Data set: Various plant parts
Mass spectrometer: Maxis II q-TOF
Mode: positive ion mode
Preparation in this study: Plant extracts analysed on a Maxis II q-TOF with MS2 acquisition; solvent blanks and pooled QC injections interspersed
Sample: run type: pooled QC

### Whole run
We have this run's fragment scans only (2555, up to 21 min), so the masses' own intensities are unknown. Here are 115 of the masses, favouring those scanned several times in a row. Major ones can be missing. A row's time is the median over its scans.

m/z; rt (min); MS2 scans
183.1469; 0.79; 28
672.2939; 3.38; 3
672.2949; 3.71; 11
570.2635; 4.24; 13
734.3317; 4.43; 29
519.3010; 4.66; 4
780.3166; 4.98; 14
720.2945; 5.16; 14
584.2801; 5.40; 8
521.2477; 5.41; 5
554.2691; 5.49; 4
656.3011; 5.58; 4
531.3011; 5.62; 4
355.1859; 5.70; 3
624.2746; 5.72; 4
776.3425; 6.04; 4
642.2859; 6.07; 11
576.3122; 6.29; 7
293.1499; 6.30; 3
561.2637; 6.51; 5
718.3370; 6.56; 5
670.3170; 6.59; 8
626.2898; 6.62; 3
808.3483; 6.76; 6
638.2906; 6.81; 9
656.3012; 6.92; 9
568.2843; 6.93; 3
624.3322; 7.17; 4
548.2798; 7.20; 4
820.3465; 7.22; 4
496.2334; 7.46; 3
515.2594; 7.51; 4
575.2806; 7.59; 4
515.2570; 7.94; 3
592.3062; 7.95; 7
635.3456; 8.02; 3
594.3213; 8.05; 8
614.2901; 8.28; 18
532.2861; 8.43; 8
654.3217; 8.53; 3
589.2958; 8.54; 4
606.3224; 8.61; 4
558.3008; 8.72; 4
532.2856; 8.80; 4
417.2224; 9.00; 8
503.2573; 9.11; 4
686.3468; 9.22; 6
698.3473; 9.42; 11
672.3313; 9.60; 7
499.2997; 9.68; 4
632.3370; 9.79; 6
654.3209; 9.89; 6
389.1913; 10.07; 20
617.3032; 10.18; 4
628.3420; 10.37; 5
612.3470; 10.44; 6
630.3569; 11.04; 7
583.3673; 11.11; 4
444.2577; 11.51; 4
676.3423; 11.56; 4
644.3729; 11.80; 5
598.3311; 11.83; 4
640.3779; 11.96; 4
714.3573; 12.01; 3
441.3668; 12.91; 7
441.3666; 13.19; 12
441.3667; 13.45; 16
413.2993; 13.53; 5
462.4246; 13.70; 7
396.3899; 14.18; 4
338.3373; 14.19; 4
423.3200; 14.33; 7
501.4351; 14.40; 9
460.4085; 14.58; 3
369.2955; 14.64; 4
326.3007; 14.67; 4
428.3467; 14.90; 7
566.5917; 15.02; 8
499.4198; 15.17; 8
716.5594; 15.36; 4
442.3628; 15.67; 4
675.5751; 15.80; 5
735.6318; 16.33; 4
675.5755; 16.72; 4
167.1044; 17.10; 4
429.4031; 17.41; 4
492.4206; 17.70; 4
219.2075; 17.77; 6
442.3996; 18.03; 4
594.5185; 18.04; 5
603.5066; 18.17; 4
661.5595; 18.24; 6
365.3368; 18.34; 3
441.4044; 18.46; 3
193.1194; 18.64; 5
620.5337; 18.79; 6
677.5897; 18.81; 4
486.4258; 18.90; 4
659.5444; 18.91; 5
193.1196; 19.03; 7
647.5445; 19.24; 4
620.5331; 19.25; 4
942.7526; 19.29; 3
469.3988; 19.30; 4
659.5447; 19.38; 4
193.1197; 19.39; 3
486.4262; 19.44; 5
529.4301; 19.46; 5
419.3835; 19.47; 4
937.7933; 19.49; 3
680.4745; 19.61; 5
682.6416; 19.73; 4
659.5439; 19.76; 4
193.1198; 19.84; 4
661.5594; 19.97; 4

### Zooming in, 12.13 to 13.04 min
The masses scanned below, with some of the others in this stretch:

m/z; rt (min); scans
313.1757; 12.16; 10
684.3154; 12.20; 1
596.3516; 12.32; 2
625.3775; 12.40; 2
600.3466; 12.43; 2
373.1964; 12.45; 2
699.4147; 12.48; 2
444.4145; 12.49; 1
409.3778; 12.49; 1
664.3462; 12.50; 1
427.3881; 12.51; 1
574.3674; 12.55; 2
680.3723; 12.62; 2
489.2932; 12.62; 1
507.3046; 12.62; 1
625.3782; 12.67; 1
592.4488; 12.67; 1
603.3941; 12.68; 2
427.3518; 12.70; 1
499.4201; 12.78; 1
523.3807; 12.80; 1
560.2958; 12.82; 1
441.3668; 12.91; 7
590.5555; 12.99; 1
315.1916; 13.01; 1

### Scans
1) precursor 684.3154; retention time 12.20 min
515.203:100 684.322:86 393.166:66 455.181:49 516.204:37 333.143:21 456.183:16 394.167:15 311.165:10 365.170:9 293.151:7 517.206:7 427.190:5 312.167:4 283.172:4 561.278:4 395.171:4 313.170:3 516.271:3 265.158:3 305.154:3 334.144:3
Candidate ion formulas, none certain: C33H51NO12P+ 0.25; C40H46NO9+ 0.10. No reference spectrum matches.

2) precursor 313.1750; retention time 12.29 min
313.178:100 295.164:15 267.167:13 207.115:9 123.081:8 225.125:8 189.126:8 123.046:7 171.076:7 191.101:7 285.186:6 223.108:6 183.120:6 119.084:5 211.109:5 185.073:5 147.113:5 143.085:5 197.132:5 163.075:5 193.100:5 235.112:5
Precursor loses H2O to 295.164, CH2O2 to 267.167. Candidate ion formulas, none certain: C15H25N2O5+ 0.77. Top candidate: [M+H]+ of C15H24N2O5. Under C15H25N2O5+: assigned product ions: 295.164 C15H23N2O4+, 267.167 C14H23N2O3+, 225.125 C11H17N2O3+, 223.108 C11H15N2O3+, 211.109 C10H15N2O3+, 207.115 C11H15N2O2+, 191.101 C7H15N2O4+, 189.126 C13H17O+, 171.076 C7H11N2O3+, 163.075 C10H11O2+, 147.113 C6H15N2O2+, 143.085 C11H11+, 123.081 C8H11O+, 119.084 C9H11+. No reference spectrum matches.

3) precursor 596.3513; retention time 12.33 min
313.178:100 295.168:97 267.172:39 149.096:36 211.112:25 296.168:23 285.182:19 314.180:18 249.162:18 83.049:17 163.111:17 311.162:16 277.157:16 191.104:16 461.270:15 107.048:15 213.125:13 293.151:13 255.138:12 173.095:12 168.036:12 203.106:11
Best ion formula, uncertain: C35H50NO7+. This scan alone may not settle the call. Confidence 0.67.
Peak assignments:
m/z 83.049 C5H7O+
m/z 107.048 C7H7O+
m/z 149.096 C10H13O+
m/z 163.111 C11H15O+
m/z 173.095 C12H13O+
m/z 203.106 C13H15O2+
m/z 211.112 C15H15O+
m/z 213.125 C15H17O+
m/z 249.162 C19H21+
m/z 255.138 C17H19O2+
m/z 267.172 C19H23O+
m/z 277.157 C20H21O+
m/z 285.182 C19H25O2+
m/z 293.151 C20H21O2+
m/z 295.168 C20H23O2+
m/z 296.168 C12H26NO7+
m/z 311.162 C20H23O3+
m/z 313.178 C20H25O3+
m/z 461.270 C30H37O4+

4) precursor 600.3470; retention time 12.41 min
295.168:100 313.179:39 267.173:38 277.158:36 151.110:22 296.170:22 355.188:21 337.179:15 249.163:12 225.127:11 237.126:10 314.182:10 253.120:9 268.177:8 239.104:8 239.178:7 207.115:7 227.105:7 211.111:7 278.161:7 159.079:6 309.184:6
C34H50NO8+; most likely C34H46O8 as [M+NH4]+. No structure assigned. Confidence 0.99. Class: Prenol lipids.
Peak assignments:
m/z 151.110 C10H15O+
m/z 159.079 C11H11O+
m/z 207.115 C16H15+
m/z 211.111 C15H15O+
m/z 225.127 C16H17O+
m/z 227.105 C15H15O2+
m/z 237.126 C17H17O+
m/z 239.104 C16H15O2+
m/z 239.178 C18H23+
m/z 249.163 C19H21+
m/z 253.120 C17H17O2+
m/z 267.173 C19H23O+
m/z 277.158 C20H21O+
m/z 295.168 C20H23O2+
m/z 309.184 C21H25O2+
m/z 313.179 C20H25O3+
m/z 337.179 C22H25O3+
m/z 355.188 C22H27O4+

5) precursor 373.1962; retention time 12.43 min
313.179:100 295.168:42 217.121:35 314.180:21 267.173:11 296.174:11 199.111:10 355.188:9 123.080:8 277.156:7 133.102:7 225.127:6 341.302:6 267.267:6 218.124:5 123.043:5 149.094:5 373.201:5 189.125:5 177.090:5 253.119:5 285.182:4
Best ion formula, uncertain: C22H29O5+. Confidence 0.55.
Peak assignments:
m/z 123.043 C7H7O2+
m/z 123.080 C8H11O+
m/z 133.102 C10H13+
m/z 149.094 C10H13O+
m/z 177.090 C11H13O2+
m/z 189.125 C13H17O+
m/z 199.111 C14H15O+
m/z 217.121 C14H17O2+
m/z 225.127 C16H17O+
m/z 253.119 C17H17O2+
m/z 267.173 C19H23O+
m/z 277.156 C20H21O+
m/z 295.168 C20H23O2+
m/z 313.179 C20H25O3+
m/z 355.188 C22H27O4+
m/z 373.201 C22H29O5+ precursor

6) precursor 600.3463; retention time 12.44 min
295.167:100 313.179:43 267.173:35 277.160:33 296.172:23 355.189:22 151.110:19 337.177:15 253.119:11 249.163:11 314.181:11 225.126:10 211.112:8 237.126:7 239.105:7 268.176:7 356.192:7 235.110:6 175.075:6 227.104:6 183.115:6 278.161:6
C34H50NO8+; most likely C34H46O8 as [M+NH4]+. No structure assigned. Confidence 0.99. Class: Prenol lipids.
Peak assignments:
m/z 151.110 C10H15O+
m/z 175.075 C11H11O2+
m/z 183.115 C14H15+
m/z 211.112 C15H15O+
m/z 225.126 C16H17O+
m/z 227.104 C15H15O2+
m/z 235.110 C17H15O+
m/z 237.126 C17H17O+
m/z 239.105 C16H15O2+
m/z 249.163 C19H21+
m/z 267.173 C19H23O+
m/z 277.160 C20H21O+
m/z 295.167 C20H23O2+
m/z 313.179 C20H25O3+
m/z 337.177 C22H25O3+
m/z 355.189 C22H27O4+

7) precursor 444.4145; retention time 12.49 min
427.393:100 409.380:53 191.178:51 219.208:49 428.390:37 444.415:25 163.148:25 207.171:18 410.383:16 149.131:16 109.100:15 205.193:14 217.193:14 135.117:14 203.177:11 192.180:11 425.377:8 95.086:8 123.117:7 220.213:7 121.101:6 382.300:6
Best ion formula, uncertain: C30H54NO+. This ion alone may not settle the call. Confidence 0.54.
Peak assignments:
m/z 95.086 C7H11+
m/z 109.100 C8H13+
m/z 121.101 C9H13+
m/z 123.117 C9H15+
m/z 135.117 C10H15+
m/z 149.131 C11H17+
m/z 163.148 C12H19+
m/z 191.178 C14H23+
m/z 203.177 C15H23+
m/z 205.193 C15H25+
m/z 217.193 C16H25+
m/z 219.208 C16H27+
m/z 409.380 C30H49+
m/z 427.393 C30H51O+
m/z 428.390 C29H50NO+
m/z 444.415 C30H54NO+ precursor

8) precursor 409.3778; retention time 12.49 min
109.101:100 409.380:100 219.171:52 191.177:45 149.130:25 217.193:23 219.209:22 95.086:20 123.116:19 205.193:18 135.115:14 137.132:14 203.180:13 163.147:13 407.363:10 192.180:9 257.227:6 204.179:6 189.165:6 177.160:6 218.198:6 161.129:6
Composition C30H49+; not identified further. This scan alone may not settle the call. Confidence 0.90.
Peak assignments:
m/z 95.086 C7H11+
m/z 109.101 C8H13+
m/z 123.116 C9H15+
m/z 135.115 C10H15+
m/z 137.132 C10H17+
m/z 163.147 C12H19+
m/z 189.165 C14H21+
m/z 191.177 C14H23+
m/z 203.180 C15H23+
m/z 205.193 C15H25+
m/z 217.193 C16H25+
m/z 219.209 C16H27+
m/z 257.227 C19H29+
m/z 409.380 C30H49+ precursor

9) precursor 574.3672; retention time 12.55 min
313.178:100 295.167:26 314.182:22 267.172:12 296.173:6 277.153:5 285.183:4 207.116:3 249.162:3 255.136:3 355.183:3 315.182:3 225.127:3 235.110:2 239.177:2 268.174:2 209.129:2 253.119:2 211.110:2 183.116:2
Best ion formula, uncertain: C33H52NO7+. Confidence 0.51.
Peak assignments:
m/z 267.172 C19H23O+
m/z 295.167 C20H23O2+
m/z 313.178 C20H25O3+

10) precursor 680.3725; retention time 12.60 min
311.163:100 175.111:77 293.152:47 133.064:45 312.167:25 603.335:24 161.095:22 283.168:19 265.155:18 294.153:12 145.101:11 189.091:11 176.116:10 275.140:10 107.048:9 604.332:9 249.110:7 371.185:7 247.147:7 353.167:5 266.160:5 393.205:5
C39H54NO9+; most likely C39H50O9 as [M+NH4]+. No structure assigned. Confidence 0.96. Class: Prenol lipids.
Peak assignments:
m/z 107.048 C7H7O+
m/z 133.064 C9H9O+
m/z 145.101 C11H13+
m/z 161.095 C11H13O+
m/z 175.111 C12H15O+
m/z 189.091 C12H13O2+
m/z 247.147 C19H19+
m/z 249.110 C14H17O4+
m/z 275.140 C20H19O+
m/z 283.168 C19H23O2+
m/z 293.152 C20H21O2+
m/z 311.163 C20H23O3+
m/z 371.185 C22H27O5+
m/z 393.205 C25H29O4+
m/z 603.335 C37H47O7+
m/z 604.332 C36H46NO7+

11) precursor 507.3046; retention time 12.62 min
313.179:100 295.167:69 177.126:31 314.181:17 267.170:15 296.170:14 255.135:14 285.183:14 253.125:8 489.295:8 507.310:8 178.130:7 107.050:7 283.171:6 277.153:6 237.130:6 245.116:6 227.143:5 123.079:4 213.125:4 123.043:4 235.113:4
Composition C32H43O5+; not identified further. Confidence 0.91.
Peak assignments:
m/z 107.050 C7H7O+
m/z 123.079 C8H11O+
m/z 177.126 C12H17O+
m/z 213.125 C15H17O+
m/z 227.143 C16H19O+
m/z 245.116 C15H17O3+
m/z 253.125 C17H17O2+
m/z 255.135 C17H19O2+
m/z 283.171 C19H23O2+
m/z 285.183 C19H25O2+
m/z 295.167 C20H23O2+
m/z 313.179 C20H25O3+
m/z 489.295 C32H41O4+
m/z 507.310 C32H43O5+ precursor

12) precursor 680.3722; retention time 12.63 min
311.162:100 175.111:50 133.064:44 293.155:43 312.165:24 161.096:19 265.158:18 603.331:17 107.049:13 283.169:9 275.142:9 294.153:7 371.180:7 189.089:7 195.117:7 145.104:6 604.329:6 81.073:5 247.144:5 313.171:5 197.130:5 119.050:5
C39H54NO9+; most likely C39H50O9 as [M+NH4]+. No structure assigned. Confidence 0.95. Class: Prenol lipids.
Peak assignments:
m/z 107.049 C7H7O+
m/z 119.050 C8H7O+
m/z 133.064 C9H9O+
m/z 161.096 C11H13O+
m/z 175.111 C12H15O+
m/z 189.089 C12H13O2+
m/z 195.117 C15H15+
m/z 197.130 C15H17+
m/z 265.158 C19H21O+
m/z 275.142 C20H19O+
m/z 283.169 C19H23O2+
m/z 293.155 C20H21O2+
m/z 294.153 C12H24NO7+
m/z 311.162 C20H23O3+
m/z 371.180 C29H23+
m/z 603.331 C37H47O7+
m/z 604.329 C36H46NO7+

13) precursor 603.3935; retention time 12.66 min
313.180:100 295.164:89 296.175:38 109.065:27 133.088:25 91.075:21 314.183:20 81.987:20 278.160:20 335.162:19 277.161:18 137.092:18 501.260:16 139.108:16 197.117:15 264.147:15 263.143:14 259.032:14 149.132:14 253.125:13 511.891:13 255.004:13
Best ion formula, uncertain: C34H55N2O7+. This ion alone may not settle the call. Confidence 0.77.
Peak assignments:
m/z 91.075 C4H11O2+
m/z 109.065 C7H9O+
m/z 137.092 C4H13N2O3+
m/z 149.132 C11H17+
m/z 197.117 C11H17O3+
m/z 253.125 C17H17O2+
m/z 259.032 C12H7N2O5+
m/z 263.143 C19H19O+
m/z 278.160 C12H24NO6+
m/z 295.164 C15H23N2O4+
m/z 313.180 C20H25O3+
m/z 335.162 C17H23N2O5+

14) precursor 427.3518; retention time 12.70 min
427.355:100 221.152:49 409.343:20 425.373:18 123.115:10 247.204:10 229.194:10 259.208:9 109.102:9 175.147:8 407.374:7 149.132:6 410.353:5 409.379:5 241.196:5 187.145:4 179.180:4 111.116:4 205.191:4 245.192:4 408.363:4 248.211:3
Best ion formula, uncertain: C29H47O2+. This scan alone may not settle the call. Confidence 0.71.
Peak assignments:
m/z 109.102 C8H13+
m/z 111.116 C8H15+
m/z 123.115 C9H15+
m/z 149.132 C11H17+
m/z 175.147 C13H19+
m/z 179.180 C13H23+
m/z 221.152 C14H21O2+
m/z 229.194 C17H25+
m/z 241.196 C18H25+
m/z 245.192 C17H25O+
m/z 247.204 C17H27O+
m/z 259.208 C18H27O+
m/z 409.343 C29H45O+
m/z 427.355 C29H47O2+ precursor

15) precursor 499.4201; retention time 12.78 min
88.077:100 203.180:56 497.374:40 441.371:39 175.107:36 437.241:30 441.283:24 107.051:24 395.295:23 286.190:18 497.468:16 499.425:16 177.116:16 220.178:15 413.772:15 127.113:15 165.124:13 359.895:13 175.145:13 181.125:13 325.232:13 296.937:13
Small ions: 127.113 C8H15O+, 88.077 C4H10NO+. No confident formula. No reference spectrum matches.

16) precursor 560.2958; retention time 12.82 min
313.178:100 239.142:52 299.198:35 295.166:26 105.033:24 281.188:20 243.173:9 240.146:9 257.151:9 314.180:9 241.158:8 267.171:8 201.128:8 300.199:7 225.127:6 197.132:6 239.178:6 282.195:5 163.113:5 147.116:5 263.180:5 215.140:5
Candidate ion formulas, none certain: C27H47NO9P+ 0.11. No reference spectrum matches.

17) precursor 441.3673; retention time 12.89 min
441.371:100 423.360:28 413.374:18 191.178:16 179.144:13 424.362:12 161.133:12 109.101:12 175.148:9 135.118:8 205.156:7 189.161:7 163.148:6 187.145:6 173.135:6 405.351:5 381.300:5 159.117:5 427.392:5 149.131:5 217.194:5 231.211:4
Composition C30H49O2+; not identified further. Confidence 1.00. Class: Prenol lipids.
Peak assignments:
m/z 109.101 C8H13+
m/z 135.118 C10H15+
m/z 149.131 C11H17+
m/z 159.117 C12H15+
m/z 161.133 C12H17+
m/z 163.148 C12H19+
m/z 175.148 C13H19+
m/z 179.144 C12H19O+
m/z 189.161 C14H21+
m/z 191.178 C14H23+
m/z 205.156 C14H21O+
m/z 217.194 C16H25+
m/z 231.211 C17H27+
m/z 405.351 C30H45+
m/z 413.374 C29H49O+
m/z 423.360 C30H47O+
m/z 441.371 C30H49O2+ precursor

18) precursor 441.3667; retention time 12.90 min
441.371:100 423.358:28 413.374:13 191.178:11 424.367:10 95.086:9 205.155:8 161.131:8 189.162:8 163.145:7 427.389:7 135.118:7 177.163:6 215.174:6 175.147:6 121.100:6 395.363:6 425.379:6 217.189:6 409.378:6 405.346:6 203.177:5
Level 4: C25H48N2O4 | [M+H]+.
Peak assignments:
m/z 95.086 C7H11+
m/z 121.100 C9H13+
m/z 135.118 C10H15+
m/z 161.131 C12H17+
m/z 163.145 C7H19N2O2+
m/z 175.147 C13H19+
m/z 177.163 C13H21+
m/z 189.162 C14H21+
m/z 191.178 C14H23+
m/z 205.155 C9H21N2O3+
m/z 215.174 C11H23N2O2+
m/z 217.189 C11H25N2O2+
m/z 395.363 C24H47N2O2+
m/z 405.346 C25H45N2O2+
m/z 413.374 C24H49N2O3+
m/z 423.358 C25H47N2O3+
m/z 441.371 C25H49N2O4+ precursor

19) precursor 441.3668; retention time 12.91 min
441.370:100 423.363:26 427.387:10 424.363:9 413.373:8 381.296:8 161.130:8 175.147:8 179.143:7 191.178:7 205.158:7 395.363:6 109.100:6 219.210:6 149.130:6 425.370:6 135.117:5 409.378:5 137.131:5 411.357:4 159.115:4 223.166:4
Composition C30H49O2+; not identified further. This scan alone may not settle the call. Confidence 0.97.
Peak assignments:
m/z 109.100 C8H13+
m/z 135.117 C10H15+
m/z 137.131 C10H17+
m/z 159.115 C12H15+
m/z 175.147 C13H19+
m/z 179.143 C12H19O+
m/z 191.178 C14H23+
m/z 205.158 C14H21O+
m/z 219.210 C16H27+
m/z 395.363 C29H47+
m/z 411.357 C29H47O+
m/z 413.373 C29H49O+
m/z 423.363 C30H47O+
m/z 441.370 C30H49O2+ precursor

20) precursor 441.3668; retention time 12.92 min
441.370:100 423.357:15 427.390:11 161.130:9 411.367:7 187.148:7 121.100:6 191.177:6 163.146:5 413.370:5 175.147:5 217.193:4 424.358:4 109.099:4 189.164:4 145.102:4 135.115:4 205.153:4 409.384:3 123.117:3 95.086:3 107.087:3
Composition C30H49O2+; not identified further. This scan alone may not settle the call. Confidence 0.96.
Peak assignments:
m/z 95.086 C7H11+
m/z 107.087 C8H11+
m/z 109.099 C8H13+
m/z 121.100 C9H13+
m/z 123.117 C9H15+
m/z 135.115 C10H15+
m/z 145.102 C11H13+
m/z 163.146 C12H19+
m/z 175.147 C13H19+
m/z 187.148 C14H19+
m/z 189.164 C14H21+
m/z 191.177 C14H23+
m/z 217.193 C16H25+
m/z 423.357 C30H47O+
m/z 441.370 C30H49O2+ precursor

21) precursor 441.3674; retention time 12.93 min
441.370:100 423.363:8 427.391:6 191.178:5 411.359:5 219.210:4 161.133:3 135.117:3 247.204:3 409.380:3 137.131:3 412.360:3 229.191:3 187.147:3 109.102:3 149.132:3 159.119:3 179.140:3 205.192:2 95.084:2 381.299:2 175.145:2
Composition C30H49O2+; not identified further. This scan alone may not settle the call. Confidence 0.97.
Peak assignments:
m/z 95.084 C7H11+
m/z 109.102 C8H13+
m/z 135.117 C10H15+
m/z 137.131 C10H17+
m/z 149.132 C11H17+
m/z 161.133 C12H17+
m/z 187.147 C14H19+
m/z 191.178 C14H23+
m/z 219.210 C16H27+
m/z 247.204 C17H27O+
m/z 411.359 C29H47O+
m/z 423.363 C30H47O+
m/z 441.370 C30H49O2+ precursor
Structure candidates, most likely first:
Protopanaxatriol, CC(C)=CCCC(C)(O)C1CCC2(C)C1C(O)CC1C3(C)CCC(O)C(C)(C)C3C(O)CC12C as [M+H-2H2O]+, p=5%
Betulinaldehyde, C=C(C)C1CCC2(C=O)CCC3(C)C(CCC4C5(C)CCC(O)C(C)(C)C5CCC43C)C12 as [M+H]+, p=5%
3beta-3-Hydroxy-18-lupen-21-one, CC(C)C1=C2C3CCC4C5(C)CCC(O)C(C)(C)C5CCC4(C)C3(C)CCC2(C)CC1=O as [M+H]+, p=4%
none of these, p=86%

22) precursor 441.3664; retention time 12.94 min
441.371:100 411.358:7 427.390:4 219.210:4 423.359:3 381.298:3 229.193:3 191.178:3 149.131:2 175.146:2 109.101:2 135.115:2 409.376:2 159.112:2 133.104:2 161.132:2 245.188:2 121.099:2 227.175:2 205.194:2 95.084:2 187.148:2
Precursor loses H2O to 423.359, CH2O to 411.358. No confident formula. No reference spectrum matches.

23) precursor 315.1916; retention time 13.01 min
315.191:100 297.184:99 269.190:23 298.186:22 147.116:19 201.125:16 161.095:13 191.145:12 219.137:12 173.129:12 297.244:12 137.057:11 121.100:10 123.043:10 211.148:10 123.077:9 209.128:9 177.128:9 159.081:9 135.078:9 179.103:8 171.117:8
Best ion formula, uncertain: C20H27O3+. This scan alone may not settle the call. Confidence 0.87.
Peak assignments:
m/z 121.100 C9H13+
m/z 123.043 C7H7O2+
m/z 147.116 C11H15+
m/z 159.081 C11H11O+
m/z 161.095 C11H13O+
m/z 171.117 C13H15+
m/z 177.128 C12H17O+
m/z 191.145 C13H19O+
m/z 201.125 C14H17O+
m/z 211.148 C16H19+
m/z 219.137 C14H19O2+
m/z 269.190 C19H25O+
m/z 297.184 C20H25O2+
m/z 315.191 C20H27O3+ precursor

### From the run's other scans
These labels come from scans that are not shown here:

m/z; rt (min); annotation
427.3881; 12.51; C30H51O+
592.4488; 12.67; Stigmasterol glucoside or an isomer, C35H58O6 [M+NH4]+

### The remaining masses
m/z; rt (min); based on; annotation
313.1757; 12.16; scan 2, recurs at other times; no label (perhaps background, or a peak's tail)
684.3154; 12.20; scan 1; no label
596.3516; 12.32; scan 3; tentatively C35H50NO7+
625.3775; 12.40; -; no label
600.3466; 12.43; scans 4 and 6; probably C34H46O8 [M+NH4]+
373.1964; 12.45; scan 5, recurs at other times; tentatively C22H29O5+ (perhaps background, or a peak's tail)
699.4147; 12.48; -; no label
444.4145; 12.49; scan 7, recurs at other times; tentatively C30H54NO+ (perhaps background, or a peak's tail)
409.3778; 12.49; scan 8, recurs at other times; probably C30H49+ (perhaps background, or a peak's tail)
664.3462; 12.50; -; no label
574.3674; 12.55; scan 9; tentatively C33H52NO7+
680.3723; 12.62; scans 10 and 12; probably C39H50O9 [M+NH4]+
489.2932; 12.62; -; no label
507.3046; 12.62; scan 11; C32H43O5+
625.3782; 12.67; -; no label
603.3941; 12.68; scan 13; tentatively C34H55N2O7+
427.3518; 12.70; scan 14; tentatively C29H47O2+
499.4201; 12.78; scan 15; no label
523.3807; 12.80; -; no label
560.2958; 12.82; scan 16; no label
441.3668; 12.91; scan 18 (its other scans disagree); probably C25H48N2O4 [M+H]+
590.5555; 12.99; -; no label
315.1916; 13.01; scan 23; tentatively C20H27O3+